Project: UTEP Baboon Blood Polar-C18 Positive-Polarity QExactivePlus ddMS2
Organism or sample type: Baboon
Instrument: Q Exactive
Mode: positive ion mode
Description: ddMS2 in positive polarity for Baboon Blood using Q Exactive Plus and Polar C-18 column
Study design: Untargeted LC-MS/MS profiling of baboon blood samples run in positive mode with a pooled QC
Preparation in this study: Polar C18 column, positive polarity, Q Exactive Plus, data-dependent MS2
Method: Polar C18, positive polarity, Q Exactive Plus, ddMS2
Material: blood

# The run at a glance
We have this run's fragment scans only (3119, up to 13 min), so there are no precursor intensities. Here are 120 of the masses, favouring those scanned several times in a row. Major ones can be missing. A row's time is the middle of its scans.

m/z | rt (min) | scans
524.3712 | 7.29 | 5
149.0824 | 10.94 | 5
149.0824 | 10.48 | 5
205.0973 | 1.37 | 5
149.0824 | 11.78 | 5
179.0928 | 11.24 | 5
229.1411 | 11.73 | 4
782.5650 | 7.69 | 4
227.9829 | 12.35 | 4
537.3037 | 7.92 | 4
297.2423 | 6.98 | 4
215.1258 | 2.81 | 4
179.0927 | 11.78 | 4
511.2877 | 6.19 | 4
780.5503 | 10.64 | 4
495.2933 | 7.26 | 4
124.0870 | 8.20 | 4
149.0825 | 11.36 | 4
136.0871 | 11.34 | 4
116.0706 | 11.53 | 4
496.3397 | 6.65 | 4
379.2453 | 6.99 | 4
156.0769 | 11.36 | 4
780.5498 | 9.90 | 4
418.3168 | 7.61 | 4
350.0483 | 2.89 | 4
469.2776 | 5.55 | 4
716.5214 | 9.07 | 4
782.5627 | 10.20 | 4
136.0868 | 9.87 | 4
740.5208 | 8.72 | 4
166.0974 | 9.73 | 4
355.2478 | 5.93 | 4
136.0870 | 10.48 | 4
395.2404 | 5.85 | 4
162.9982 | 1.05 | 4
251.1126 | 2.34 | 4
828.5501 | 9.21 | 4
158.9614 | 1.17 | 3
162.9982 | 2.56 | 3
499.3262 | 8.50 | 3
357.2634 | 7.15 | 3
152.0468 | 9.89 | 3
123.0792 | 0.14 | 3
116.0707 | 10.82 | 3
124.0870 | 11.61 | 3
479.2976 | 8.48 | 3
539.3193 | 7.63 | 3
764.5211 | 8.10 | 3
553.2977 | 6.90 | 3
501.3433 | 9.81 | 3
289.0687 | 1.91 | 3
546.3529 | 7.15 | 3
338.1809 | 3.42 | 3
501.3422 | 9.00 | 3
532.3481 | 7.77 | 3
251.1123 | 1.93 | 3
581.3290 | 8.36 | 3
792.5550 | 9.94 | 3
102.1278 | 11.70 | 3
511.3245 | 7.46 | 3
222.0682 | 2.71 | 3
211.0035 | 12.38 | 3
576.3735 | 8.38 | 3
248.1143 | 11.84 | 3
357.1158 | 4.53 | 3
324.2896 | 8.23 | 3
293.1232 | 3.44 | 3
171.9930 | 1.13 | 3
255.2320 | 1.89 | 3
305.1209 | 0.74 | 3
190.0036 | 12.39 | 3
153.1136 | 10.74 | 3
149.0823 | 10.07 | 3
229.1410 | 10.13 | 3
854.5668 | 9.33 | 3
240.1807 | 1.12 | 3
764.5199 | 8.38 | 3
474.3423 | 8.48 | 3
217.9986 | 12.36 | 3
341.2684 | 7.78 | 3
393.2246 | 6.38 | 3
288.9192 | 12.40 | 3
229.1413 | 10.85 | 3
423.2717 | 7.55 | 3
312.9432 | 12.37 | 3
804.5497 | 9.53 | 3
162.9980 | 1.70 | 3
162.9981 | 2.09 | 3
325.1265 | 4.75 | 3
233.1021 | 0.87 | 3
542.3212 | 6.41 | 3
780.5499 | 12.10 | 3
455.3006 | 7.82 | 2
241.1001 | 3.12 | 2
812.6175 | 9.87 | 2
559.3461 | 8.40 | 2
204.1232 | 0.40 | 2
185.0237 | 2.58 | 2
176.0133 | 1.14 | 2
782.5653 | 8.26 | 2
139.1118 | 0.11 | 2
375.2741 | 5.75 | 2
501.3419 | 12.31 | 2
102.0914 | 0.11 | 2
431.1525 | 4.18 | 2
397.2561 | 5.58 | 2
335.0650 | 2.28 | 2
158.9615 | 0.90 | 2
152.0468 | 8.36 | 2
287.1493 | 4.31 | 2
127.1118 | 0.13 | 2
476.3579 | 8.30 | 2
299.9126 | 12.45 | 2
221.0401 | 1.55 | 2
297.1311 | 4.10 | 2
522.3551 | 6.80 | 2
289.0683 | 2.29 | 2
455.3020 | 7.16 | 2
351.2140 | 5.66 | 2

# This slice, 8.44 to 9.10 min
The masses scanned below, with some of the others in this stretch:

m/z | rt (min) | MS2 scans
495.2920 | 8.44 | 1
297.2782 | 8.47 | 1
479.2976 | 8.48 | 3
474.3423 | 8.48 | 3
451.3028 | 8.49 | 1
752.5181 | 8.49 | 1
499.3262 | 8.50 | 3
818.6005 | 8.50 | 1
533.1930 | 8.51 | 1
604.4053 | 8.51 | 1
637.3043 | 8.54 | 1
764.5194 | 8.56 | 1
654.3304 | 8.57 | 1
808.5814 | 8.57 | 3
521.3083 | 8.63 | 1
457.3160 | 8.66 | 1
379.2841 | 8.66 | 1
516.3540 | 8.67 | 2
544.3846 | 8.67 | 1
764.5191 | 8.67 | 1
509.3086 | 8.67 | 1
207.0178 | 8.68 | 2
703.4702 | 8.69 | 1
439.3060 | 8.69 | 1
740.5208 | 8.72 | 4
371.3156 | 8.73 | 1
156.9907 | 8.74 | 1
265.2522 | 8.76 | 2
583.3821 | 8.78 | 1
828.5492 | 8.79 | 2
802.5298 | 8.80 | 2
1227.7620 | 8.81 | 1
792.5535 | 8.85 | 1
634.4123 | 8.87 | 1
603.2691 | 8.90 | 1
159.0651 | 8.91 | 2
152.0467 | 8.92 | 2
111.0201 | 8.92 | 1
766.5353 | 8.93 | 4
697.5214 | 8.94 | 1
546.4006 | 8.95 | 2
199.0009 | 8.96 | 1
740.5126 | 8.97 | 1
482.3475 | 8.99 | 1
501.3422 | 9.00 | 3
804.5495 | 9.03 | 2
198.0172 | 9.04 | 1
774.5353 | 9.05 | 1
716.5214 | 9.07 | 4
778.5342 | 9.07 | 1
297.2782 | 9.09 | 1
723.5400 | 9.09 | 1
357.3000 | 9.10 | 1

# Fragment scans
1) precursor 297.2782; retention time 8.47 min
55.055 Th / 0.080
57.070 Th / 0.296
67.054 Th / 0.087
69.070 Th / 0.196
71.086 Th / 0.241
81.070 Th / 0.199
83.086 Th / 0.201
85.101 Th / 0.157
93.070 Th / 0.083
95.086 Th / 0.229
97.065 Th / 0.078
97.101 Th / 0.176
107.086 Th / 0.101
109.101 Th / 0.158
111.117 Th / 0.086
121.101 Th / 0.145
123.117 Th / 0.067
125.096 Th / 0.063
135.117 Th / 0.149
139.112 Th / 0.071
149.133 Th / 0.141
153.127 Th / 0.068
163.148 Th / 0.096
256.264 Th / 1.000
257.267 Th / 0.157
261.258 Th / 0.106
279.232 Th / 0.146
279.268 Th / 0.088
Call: C19H37O2+; most likely C19H36O2 as [M+H]+. No structure assigned.
Fragment ions:
55.055 = C4H7+
57.070 = C4H9+
67.054 = C5H7+
69.070 = C5H9+
71.086 = C5H11+
81.070 = C6H9+
83.086 = C6H11+
85.101 = C6H13+
93.070 = C7H9+
95.086 = C7H11+
97.065 = C6H9O+
97.101 = C7H13+
107.086 = C8H11+
109.101 = C8H13+
111.117 = C8H15+
121.101 = C9H13+
123.117 = C9H15+
125.096 = C8H13O+
135.117 = C10H15+
139.112 = C9H15O+
149.133 = C11H17+
153.127 = C10H17O+
163.148 = C12H19+
261.258 = C19H33+ (loss of 2 H2O)
279.268 = C19H35O+ (loss of H2O)

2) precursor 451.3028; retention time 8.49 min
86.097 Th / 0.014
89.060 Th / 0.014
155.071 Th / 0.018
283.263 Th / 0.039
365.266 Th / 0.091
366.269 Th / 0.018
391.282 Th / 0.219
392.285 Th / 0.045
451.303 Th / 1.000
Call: Best ion formula, uncertain: C24H44NaO6+.
Fragment ions:
155.071 = C8H11O3+
283.263 = C18H35O2+
365.266 = C20H38NaO4+ (loss of C4H6O2)
391.282 = C22H40NaO4+ (loss of C2H4O2)
451.303 = C24H44NaO6+ precursor

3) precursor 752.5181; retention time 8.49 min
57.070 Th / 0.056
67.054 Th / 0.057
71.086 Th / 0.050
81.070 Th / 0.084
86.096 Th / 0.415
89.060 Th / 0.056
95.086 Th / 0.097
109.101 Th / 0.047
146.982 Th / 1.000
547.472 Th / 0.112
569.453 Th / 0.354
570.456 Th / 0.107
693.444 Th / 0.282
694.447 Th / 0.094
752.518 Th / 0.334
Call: C40H76NNaO8P+; most likely C40H76NO8P as [M+Na]+. No structure assigned.
Fragment ions:
57.070 = C4H9+
67.054 = C5H7+
71.086 = C5H11+
81.070 = C6H9+
86.096 = C5H12N+
95.086 = C7H11+
109.101 = C8H13+
146.982 = C2H5NaO4P+
547.472 = C35H63O4+
693.444 = C37H67NaO8P+ (loss of C3H9N)
752.518 = C40H76NNaO8P+ precursor

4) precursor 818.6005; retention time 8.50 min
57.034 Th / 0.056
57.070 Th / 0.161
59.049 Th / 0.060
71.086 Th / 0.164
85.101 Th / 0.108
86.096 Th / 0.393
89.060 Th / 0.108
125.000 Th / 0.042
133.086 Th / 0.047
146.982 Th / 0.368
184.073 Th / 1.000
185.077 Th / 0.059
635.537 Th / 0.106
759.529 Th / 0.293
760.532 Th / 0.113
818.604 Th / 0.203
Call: Neutral losses: C3H9N to 759.529. Fragments with one fitting formula: 89.060 C4H9O2+, 86.096 C5H12N+, 85.101 C6H13+, 71.086 C5H11+, 59.049 C3H7O+, 57.070 C4H9+, 57.034 C3H5O+.

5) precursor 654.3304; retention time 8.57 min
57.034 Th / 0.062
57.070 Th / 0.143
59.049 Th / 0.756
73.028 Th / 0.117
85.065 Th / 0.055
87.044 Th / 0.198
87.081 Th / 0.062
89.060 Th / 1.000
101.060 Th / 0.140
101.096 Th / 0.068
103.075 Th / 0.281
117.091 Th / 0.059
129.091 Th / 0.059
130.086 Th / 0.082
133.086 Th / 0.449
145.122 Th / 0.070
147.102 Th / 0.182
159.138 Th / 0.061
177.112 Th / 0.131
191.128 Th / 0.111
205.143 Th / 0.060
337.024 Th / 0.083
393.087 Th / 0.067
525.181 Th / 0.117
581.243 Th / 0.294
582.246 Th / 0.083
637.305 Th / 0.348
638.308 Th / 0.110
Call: [M+NH4]+ of C33H50O8P2; best candidate, uncertain: CC(C)(C)c1ccc(OP2(=O)OCC3(CO2)COP(=O)(Oc2ccc(C(C)(C)C)cc2C(C)(C)C)OC3)c(C(C)(C)C)c1. A better scan would help confirm this.
Fragment ions:
57.034 = C3H5O+
57.070 = C4H9+
59.049 = C3H7O+
73.028 = C3H5O2+
85.065 = C5H9O+
87.044 = C4H7O2+
87.081 = C5H11O+
101.060 = C5H9O2+
101.096 = C6H13O+
103.075 = C5H11O2+
117.091 = C6H13O2+
129.091 = C7H13O2+
145.122 = C8H17O2+
147.102 = C7H15O3+
159.138 = C9H19O2+
191.128 = C9H19O4+
205.143 = C10H21O4+
337.024 = C11H15O8P2+
393.087 = C15H23O8P2+
525.181 = C25H35O8P2+
581.243 = C29H43O8P2+ (loss of C4H11N)
637.305 = C33H51O8P2+ (loss of NH3)
Chance of each structure for C33H50O8P2 [M+NH4]+:
CC(C)(C)c1ccc(OP2(=O)OCC3(CO2)COP(=O)(Oc2ccc(C(C)(C)C)cc2C(C)(C)C)OC3)c(C(C)(C)C)c1 0.53
other 0.47

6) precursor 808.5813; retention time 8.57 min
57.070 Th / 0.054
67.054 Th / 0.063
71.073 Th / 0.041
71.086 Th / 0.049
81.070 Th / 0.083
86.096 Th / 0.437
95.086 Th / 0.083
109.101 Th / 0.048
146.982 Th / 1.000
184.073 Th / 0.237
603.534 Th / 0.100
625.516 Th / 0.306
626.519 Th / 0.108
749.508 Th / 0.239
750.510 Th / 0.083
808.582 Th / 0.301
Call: C44H84NNaO8P+; most likely C44H84NO8P as [M+Na]+. No structure assigned.
Fragment ions:
57.070 = C4H9+
67.054 = C5H7+
71.086 = C5H11+
81.070 = C6H9+
86.096 = C5H12N+
95.086 = C7H11+
109.101 = C8H13+
146.982 = C2H5NaO4P+
749.508 = C41H75NaO8P+ (loss of C3H9N)
808.582 = C44H84NNaO8P+ precursor

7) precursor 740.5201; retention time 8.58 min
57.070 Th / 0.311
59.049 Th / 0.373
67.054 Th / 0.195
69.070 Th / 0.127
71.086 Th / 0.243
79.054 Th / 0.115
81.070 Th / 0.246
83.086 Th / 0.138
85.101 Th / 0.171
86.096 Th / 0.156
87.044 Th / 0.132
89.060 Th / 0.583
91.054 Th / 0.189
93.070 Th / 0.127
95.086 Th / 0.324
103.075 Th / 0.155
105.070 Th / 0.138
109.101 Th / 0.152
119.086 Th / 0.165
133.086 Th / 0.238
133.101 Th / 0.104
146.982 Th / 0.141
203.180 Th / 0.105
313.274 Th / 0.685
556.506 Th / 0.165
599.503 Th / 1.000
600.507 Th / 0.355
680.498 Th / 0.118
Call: Best ion formula, uncertain: C41H75NO8P+.
Fragment ions:
57.070 = C4H9+
59.049 = C3H7O+
67.054 = C5H7+
69.070 = C5H9+
71.086 = C5H11+
79.054 = C6H7+
81.070 = C6H9+
83.086 = C6H11+
85.101 = C6H13+
86.096 = C5H12N+
87.044 = C4H7O2+
91.054 = C7H7+
93.070 = C7H9+
95.086 = C7H11+
103.075 = C5H11O2+
105.070 = C8H9+
109.101 = C8H13+
119.086 = C9H11+
133.101 = C10H13+
203.180 = C15H23+
313.274 = C19H37O3+
599.503 = C39H67O4+

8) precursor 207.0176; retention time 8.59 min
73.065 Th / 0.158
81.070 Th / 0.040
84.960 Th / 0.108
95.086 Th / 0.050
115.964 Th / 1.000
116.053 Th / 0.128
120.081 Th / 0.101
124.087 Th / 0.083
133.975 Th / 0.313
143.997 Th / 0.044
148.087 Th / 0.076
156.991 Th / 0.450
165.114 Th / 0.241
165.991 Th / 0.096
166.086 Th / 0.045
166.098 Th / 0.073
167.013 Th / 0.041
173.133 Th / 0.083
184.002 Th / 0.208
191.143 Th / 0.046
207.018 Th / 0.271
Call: No annotation.

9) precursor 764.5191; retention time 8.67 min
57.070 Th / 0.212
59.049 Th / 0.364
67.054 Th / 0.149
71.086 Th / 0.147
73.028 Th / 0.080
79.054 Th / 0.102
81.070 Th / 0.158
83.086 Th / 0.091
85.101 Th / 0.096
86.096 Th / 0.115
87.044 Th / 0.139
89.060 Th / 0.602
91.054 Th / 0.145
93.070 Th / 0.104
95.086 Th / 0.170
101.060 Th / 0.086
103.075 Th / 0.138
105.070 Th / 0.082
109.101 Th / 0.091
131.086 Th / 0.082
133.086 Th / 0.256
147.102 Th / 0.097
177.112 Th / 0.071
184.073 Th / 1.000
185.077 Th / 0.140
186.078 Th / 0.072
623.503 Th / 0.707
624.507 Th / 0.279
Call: Best ion formula, uncertain: C41H76NNaO8P+. Likely class: Glycerophospholipids.
Fragment ions:
57.070 = C4H9+
59.049 = C3H7O+
67.054 = C5H7+
71.086 = C5H11+
73.028 = C3H5O2+
79.054 = C6H7+
81.070 = C6H9+
83.086 = C6H11+
85.101 = C6H13+
86.096 = C5H12N+
87.044 = C4H7O2+
91.054 = C7H7+
93.070 = C7H9+
95.086 = C7H11+
101.060 = C5H9O2+
103.075 = C5H11O2+
105.070 = C8H9+
109.101 = C8H13+
131.086 = C10H11+
147.102 = C7H15O3+

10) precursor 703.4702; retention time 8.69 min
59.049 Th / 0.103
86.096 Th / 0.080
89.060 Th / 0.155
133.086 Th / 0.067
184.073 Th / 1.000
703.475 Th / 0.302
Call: Fragments with one fitting formula: 133.086 C6H13O3+, 89.060 C4H9O2+, 86.096 C5H12N+, 59.049 C3H7O+. Commonly read as 89.060 (polyethylene glycol unit), though other structures fit.

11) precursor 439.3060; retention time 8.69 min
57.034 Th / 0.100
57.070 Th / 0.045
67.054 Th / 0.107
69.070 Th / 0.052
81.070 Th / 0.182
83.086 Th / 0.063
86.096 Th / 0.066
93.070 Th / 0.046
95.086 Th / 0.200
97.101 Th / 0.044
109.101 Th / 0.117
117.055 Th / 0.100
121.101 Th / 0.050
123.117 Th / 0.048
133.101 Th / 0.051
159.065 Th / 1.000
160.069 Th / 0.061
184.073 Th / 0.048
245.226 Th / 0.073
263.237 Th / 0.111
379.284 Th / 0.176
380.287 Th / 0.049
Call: Best ion formula, uncertain: C25H43O6+.
Fragment ions:
57.034 = C3H5O+
57.070 = C4H9+
67.054 = C5H7+
69.070 = C5H9+
81.070 = C6H9+
83.086 = C6H11+
93.070 = C7H9+
95.086 = C7H11+
97.101 = C7H13+
109.101 = C8H13+
117.055 = C5H9O3+
121.101 = C9H13+
123.117 = C9H15+
133.101 = C10H13+
159.065 = C7H11O4+
245.226 = C18H29+
263.237 = C18H31O+
379.284 = C23H39O4+ (loss of C2H4O2)

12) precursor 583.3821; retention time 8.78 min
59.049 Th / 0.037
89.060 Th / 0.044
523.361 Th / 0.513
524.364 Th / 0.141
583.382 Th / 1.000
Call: Neutral losses: C2H4O2 to 523.361. Fragments with one fitting formula: 89.060 C4H9O2+, 59.049 C3H7O+.

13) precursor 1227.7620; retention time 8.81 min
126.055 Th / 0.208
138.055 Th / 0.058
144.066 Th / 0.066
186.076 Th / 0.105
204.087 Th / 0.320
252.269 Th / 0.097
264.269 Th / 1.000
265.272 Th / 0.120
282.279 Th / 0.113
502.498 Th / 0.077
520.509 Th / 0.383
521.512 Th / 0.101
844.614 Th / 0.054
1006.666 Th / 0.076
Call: C60H111N2O23+; most likely C60H110N2O23 as [M+H]+. No structure assigned. Likely class: Sphingolipids.
Fragment ions:
126.055 = C6H8NO2+
138.055 = C7H8NO2+
144.066 = C6H10NO3+
186.076 = C8H12NO4+
204.087 = C8H14NO5+
252.269 = C17H34N+
264.269 = C18H34N+
282.279 = C18H36NO+
502.498 = C34H64NO+
844.614 = C46H86NO12+
1006.666 = C52H96NO17+
Chance of each structure for C60H110N2O23 [M+H]+:
Gb4Cer d18:1/16:0, CCCCCCCCCCCCCC=CC(O)C(COC1OC(CO)C(OC2OC(CO)C(OC3OC(CO)C(O)C(OC4OC(CO)C(O)C(O)C4NC(C)=O)C3O)C(O)C2O)C(O)C1O)NC(=O)CCCCCCCCCCCCCCC 0.22
iGb4Cer d18:1/16:0, CCCCCCCCCCCCCC=CC(O)C(COC1OC(CO)C(OC2OC(CO)C(O)C(OC3OC(CO)C(O)C(OC4OC(CO)C(O)C(O)C4NC(C)=O)C3O)C2O)C(O)C1O)NC(=O)CCCCCCCCCCCCCCC 0.04
CCCCCCCCCCCCCC=CC(O)C(COC1OC(CO)C(OC2OC(CO)C(OC3OC(CO)C(O)C(O)C3NC(C)=O)C(OC3OC(CO)C(O)C(O)C3O)C2O)C(O)C1O)NC(=O)CCCCCCCCCCCCCCC 0.04
CCCCCCCCCCCCCC=CC(O)C(COC1OC(CO)C(OC2OC(COC3OC(CO)C(O)C(O)C3NC(C)=O)C(O)C(OC3OC(CO)C(O)C(O)C3O)C2O)C(O)C1O)NC(=O)CCCCCCCCCCCCCCC 0.04
other 0.66

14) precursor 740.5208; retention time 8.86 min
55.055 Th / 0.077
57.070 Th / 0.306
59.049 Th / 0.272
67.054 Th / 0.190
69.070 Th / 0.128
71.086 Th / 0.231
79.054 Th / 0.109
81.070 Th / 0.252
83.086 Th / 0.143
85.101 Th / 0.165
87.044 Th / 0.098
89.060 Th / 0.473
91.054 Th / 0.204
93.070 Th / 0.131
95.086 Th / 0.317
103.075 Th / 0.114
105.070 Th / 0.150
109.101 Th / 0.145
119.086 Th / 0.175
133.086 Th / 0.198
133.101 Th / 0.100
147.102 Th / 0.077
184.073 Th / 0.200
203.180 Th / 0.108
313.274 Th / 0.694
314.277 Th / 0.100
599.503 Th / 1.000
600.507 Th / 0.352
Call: The ion is C41H75NO8P+.
Fragment ions:
55.055 = C4H7+
57.070 = C4H9+
59.049 = C3H7O+
67.054 = C5H7+
69.070 = C5H9+
71.086 = C5H11+
79.054 = C6H7+
81.070 = C6H9+
83.086 = C6H11+
85.101 = C6H13+
87.044 = C4H7O2+
91.054 = C7H7+
93.070 = C7H9+
95.086 = C7H11+
103.075 = C5H11O2+
105.070 = C8H9+
109.101 = C8H13+
119.086 = C9H11+
133.101 = C10H13+
147.102 = C7H15O3+
184.073 = C5H15NO4P+
203.180 = C15H23+
313.274 = C19H37O3+
599.503 = C39H67O4+

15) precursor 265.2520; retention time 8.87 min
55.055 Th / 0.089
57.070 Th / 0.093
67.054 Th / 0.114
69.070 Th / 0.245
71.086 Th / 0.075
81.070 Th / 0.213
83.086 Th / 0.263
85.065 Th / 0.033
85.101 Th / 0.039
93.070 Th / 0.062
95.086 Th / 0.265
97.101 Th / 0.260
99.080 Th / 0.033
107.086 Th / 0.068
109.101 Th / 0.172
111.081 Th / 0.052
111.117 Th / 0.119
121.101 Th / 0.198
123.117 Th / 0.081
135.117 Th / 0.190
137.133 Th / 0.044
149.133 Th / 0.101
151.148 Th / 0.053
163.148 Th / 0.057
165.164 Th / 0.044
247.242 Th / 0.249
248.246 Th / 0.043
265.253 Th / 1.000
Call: The ion is C18H33O+. Likely class: Fatty Acyls.
Fragment ions:
55.055 = C4H7+
57.070 = C4H9+
67.054 = C5H7+
69.070 = C5H9+
71.086 = C5H11+
81.070 = C6H9+
83.086 = C6H11+
85.065 = C5H9O+
85.101 = C6H13+
93.070 = C7H9+
95.086 = C7H11+
97.101 = C7H13+
99.080 = C6H11O+
107.086 = C8H11+
109.101 = C8H13+
111.081 = C7H11O+
111.117 = C8H15+
121.101 = C9H13+
123.117 = C9H15+
135.117 = C10H15+
137.133 = C10H17+
149.133 = C11H17+
151.148 = C11H19+
163.148 = C12H19+
165.164 = C12H21+
247.242 = C18H31+ (loss of H2O)
265.253 = C18H33O+ precursor

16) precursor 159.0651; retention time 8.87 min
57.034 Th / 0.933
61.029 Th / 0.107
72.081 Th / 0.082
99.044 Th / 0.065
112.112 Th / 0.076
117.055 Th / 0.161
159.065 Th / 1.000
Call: The ion is C7H11O4+.
Fragment ions:
57.034 = C3H5O+
61.029 = C2H5O2+ (loss of C5H6O2)
99.044 = C5H7O2+ (loss of C2H4O2)
117.055 = C5H9O3+ (loss of C2H2O)
159.065 = C7H11O4+ precursor
Chance of each structure:
2-acetyloxyprop-1-enyl acetate, CC(=O)OC=C(C)OC(C)=O as [M+H]+ 0.14
[(E)-3-acetyloxyprop-2-enyl] acetate, CC(=O)OC=CCOC(C)=O as [M+H]+ 0.13
Glyceryl diacetate, CC(=O)OCC(CO)OC(C)=O as [M+H-H2O]+ 0.05
other 0.68

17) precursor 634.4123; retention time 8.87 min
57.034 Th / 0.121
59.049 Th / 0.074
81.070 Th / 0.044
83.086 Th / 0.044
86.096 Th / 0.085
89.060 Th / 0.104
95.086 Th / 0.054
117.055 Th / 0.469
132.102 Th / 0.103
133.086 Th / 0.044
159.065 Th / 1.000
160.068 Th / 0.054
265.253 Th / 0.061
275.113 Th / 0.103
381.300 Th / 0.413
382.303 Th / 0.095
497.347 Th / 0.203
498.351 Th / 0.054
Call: Fragments with one fitting formula: 159.065 C7H11O4+, 132.102 C6H14NO2+, 117.055 C5H9O3+, 95.086 C7H11+, 89.060 C4H9O2+, 86.096 C5H12N+, 59.049 C3H7O+, 57.034 C3H5O+.

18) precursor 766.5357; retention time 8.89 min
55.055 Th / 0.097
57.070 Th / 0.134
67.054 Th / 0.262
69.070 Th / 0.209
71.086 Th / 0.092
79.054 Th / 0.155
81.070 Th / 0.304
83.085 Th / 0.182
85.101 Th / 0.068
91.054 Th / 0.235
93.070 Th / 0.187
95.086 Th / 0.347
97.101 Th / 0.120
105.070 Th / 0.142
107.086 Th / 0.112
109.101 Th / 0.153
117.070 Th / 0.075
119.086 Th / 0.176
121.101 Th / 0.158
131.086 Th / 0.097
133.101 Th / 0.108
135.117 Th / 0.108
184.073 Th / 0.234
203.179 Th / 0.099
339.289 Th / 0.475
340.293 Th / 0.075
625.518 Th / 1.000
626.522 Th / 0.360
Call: The ion is C43H77NO8P+. Likely class: Glycerophospholipids.
Fragment ions:
55.055 = C4H7+
57.070 = C4H9+
67.054 = C5H7+
69.070 = C5H9+
71.086 = C5H11+
79.054 = C6H7+
81.070 = C6H9+
83.085 = C6H11+
85.101 = C6H13+
91.054 = C7H7+
93.070 = C7H9+
95.086 = C7H11+
97.101 = C7H13+
105.070 = C8H9+
107.086 = C8H11+
109.101 = C8H13+
117.070 = C9H9+
119.086 = C9H11+
121.101 = C9H13+
131.086 = C10H11+
133.101 = C10H13+
135.117 = C10H15+
184.073 = C5H15NO4P+
203.179 = C15H23+
339.289 = C21H39O3+
625.518 = C41H69O4+

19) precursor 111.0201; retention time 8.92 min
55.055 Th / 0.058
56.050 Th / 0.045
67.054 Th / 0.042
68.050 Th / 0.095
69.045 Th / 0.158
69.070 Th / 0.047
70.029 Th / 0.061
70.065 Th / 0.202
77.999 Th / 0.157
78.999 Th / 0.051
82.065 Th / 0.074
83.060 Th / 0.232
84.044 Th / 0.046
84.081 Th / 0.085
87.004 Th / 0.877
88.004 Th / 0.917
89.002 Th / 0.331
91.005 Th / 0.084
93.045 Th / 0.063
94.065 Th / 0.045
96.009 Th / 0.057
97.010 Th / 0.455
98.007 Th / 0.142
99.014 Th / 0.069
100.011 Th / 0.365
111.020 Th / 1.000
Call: No annotation.

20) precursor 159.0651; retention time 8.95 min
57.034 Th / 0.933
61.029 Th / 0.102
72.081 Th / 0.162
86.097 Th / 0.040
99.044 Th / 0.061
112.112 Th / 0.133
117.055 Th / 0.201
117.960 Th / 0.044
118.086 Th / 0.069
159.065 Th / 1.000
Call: The ion is C7H11O4+.
Fragment ions:
57.034 = C3H5O+
61.029 = C2H5O2+ (loss of C5H6O2)
99.044 = C5H7O2+ (loss of C2H4O2)
117.055 = C5H9O3+ (loss of C2H2O)
159.065 = C7H11O4+ precursor
Chance of each structure:
2-acetyloxyprop-1-enyl acetate, CC(=O)OC=C(C)OC(C)=O as [M+H]+ 0.14
[(E)-3-acetyloxyprop-2-enyl] acetate, CC(=O)OC=CCOC(C)=O as [M+H]+ 0.13
Glyceryl diacetate, CC(=O)OCC(CO)OC(C)=O as [M+H-H2O]+ 0.05
other 0.68

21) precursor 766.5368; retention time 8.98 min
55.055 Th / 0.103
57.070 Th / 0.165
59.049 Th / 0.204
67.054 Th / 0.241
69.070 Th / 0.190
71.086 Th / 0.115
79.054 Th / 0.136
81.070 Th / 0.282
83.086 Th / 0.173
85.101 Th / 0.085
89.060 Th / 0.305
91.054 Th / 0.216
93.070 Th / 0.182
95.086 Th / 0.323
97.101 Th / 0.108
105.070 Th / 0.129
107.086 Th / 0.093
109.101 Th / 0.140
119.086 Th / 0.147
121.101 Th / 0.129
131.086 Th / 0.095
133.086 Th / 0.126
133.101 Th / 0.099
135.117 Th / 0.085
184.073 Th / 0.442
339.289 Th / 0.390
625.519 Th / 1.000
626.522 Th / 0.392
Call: The ion is C43H77NO8P+. Likely class: Glycerophospholipids.
Fragment ions:
55.055 = C4H7+
57.070 = C4H9+
59.049 = C3H7O+
67.054 = C5H7+
69.070 = C5H9+
71.086 = C5H11+
79.054 = C6H7+
81.070 = C6H9+
83.086 = C6H11+
85.101 = C6H13+
91.054 = C7H7+
93.070 = C7H9+
95.086 = C7H11+
97.101 = C7H13+
105.070 = C8H9+
107.086 = C8H11+
109.101 = C8H13+
119.086 = C9H11+
121.101 = C9H13+
131.086 = C10H11+
133.101 = C10H13+
135.117 = C10H15+
184.073 = C5H15NO4P+
339.289 = C21H39O3+
625.519 = C41H69O4+

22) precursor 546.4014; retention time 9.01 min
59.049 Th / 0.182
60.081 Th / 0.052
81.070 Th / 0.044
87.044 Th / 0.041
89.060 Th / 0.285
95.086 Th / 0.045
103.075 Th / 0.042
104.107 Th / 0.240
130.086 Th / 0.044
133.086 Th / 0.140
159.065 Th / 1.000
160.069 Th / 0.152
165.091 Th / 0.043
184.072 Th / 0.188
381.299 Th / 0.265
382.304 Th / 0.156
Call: Best ion formula, uncertain: C29H56NO8+.
Fragment ions:
59.049 = C3H7O+
81.070 = C6H9+
87.044 = C4H7O2+
95.086 = C7H11+
103.075 = C5H11O2+
159.065 = C7H11O4+
165.091 = C10H13O2+
381.299 = C23H41O4+

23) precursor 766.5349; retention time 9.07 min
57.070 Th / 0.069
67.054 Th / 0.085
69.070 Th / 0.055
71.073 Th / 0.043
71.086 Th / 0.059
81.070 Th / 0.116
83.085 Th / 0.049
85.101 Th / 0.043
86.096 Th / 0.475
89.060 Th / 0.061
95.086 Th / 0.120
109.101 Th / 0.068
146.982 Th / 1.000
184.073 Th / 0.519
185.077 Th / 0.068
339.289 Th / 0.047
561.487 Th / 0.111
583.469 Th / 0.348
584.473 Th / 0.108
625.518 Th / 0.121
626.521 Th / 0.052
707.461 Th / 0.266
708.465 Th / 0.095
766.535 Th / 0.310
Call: The ion is C41H78NNaO8P+.
Fragment ions:
57.070 = C4H9+
67.054 = C5H7+
69.070 = C5H9+
71.086 = C5H11+
81.070 = C6H9+
83.085 = C6H11+
85.101 = C6H13+
86.096 = C5H12N+
95.086 = C7H11+
109.101 = C8H13+
146.982 = C2H5NaO4P+
339.289 = C21H39O3+
707.461 = C38H69NaO8P+ (loss of C3H9N)
766.535 = C41H78NNaO8P+ precursor

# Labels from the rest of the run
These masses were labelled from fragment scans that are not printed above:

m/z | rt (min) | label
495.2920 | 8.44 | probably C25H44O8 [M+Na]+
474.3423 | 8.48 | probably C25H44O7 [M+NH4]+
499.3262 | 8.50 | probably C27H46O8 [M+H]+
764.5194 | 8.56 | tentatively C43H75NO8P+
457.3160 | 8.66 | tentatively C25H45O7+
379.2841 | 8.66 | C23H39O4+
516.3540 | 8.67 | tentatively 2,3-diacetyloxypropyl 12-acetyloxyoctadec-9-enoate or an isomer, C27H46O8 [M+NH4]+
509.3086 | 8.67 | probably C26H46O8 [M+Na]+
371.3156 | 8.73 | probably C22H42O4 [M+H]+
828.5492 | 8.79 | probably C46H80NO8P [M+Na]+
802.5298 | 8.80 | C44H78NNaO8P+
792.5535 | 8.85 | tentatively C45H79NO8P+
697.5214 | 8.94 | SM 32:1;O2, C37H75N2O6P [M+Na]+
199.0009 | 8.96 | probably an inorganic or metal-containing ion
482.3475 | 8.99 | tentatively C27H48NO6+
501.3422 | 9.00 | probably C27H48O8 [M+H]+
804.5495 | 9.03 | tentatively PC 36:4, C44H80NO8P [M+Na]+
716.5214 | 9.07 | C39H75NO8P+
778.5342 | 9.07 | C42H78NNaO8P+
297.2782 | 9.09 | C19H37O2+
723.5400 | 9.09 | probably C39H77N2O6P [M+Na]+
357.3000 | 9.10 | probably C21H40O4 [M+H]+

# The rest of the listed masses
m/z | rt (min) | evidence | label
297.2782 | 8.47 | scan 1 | probably C19H36O2 [M+H]+
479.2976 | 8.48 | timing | probably [M+Na]+ of the molecule that gives 474.3423 (C25H44O7)
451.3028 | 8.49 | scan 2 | tentatively C24H44NaO6+
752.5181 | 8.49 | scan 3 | probably C40H76NO8P [M+Na]+
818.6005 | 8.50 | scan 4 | unlabelled
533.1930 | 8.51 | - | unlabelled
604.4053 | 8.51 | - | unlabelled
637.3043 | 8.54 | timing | probably [M+H]+ of the molecule that gives 654.3304 (C33H50O8P2), usually a lab contaminant
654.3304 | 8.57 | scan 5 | tentatively CC(C)(C)c1ccc(OP2(=O)OCC3(CO2)COP(=O)(Oc2ccc(C(C)(C)C)cc2C(C)(C)C)OC3)c(C(C)(C)C)c1, C33H50O8P2 [M+NH4]+, usually a lab contaminant
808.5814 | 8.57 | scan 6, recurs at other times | probably C44H84NO8P [M+Na]+ (perhaps background, or a peak's tail)
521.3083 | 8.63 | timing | probably [M+Na]+ of the molecule that gives 516.3540 (C27H46O8)
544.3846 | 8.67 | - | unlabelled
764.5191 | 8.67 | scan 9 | tentatively C41H76NNaO8P+
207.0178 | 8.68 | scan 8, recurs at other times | unlabelled (perhaps background, or a peak's tail)
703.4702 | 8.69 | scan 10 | unlabelled
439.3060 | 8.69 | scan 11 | tentatively C25H43O6+
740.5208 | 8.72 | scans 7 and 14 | tentatively C41H75NO8P+
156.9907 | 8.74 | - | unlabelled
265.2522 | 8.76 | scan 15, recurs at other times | C18H33O+ (perhaps background, or a peak's tail)
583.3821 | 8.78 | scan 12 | unlabelled
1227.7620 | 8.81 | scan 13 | probably C60H110N2O23 [M+H]+
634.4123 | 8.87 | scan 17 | unlabelled
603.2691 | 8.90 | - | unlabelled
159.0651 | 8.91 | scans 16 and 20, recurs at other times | C7H11O4+ (perhaps background, or a peak's tail)
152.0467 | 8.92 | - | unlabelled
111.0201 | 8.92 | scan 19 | unlabelled
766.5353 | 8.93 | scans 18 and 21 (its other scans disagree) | C43H77NO8P+
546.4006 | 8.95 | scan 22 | tentatively C29H56NO8+
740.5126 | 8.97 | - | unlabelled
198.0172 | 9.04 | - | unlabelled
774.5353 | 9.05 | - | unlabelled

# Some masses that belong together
- At 8.48 min, 2 masses probably come from one molecule, C25H44O7: 474.3423 [M+NH4]+ and 479.2976 [M+Na]+.
- At 8.57 min, 2 masses probably come from one molecule, tentatively CC(C)(C)c1ccc(OP2(=O)OCC3(CO2)COP(=O)(Oc2ccc(C(C)(C)C)cc2C(C)(C)C)OC3)c(C(C)(C)C)c1 (C33H50O8P2), usually a lab contaminant: 654.3304 [M+NH4]+ and 637.3043 [M+H]+.
- At 8.67 min, 2 masses probably come from one molecule, tentatively 2,3-diacetyloxypropyl 12-acetyloxyoctadec-9-enoate or an isomer (C27H46O8): 516.3540 [M+NH4]+ and 521.3083 [M+Na]+.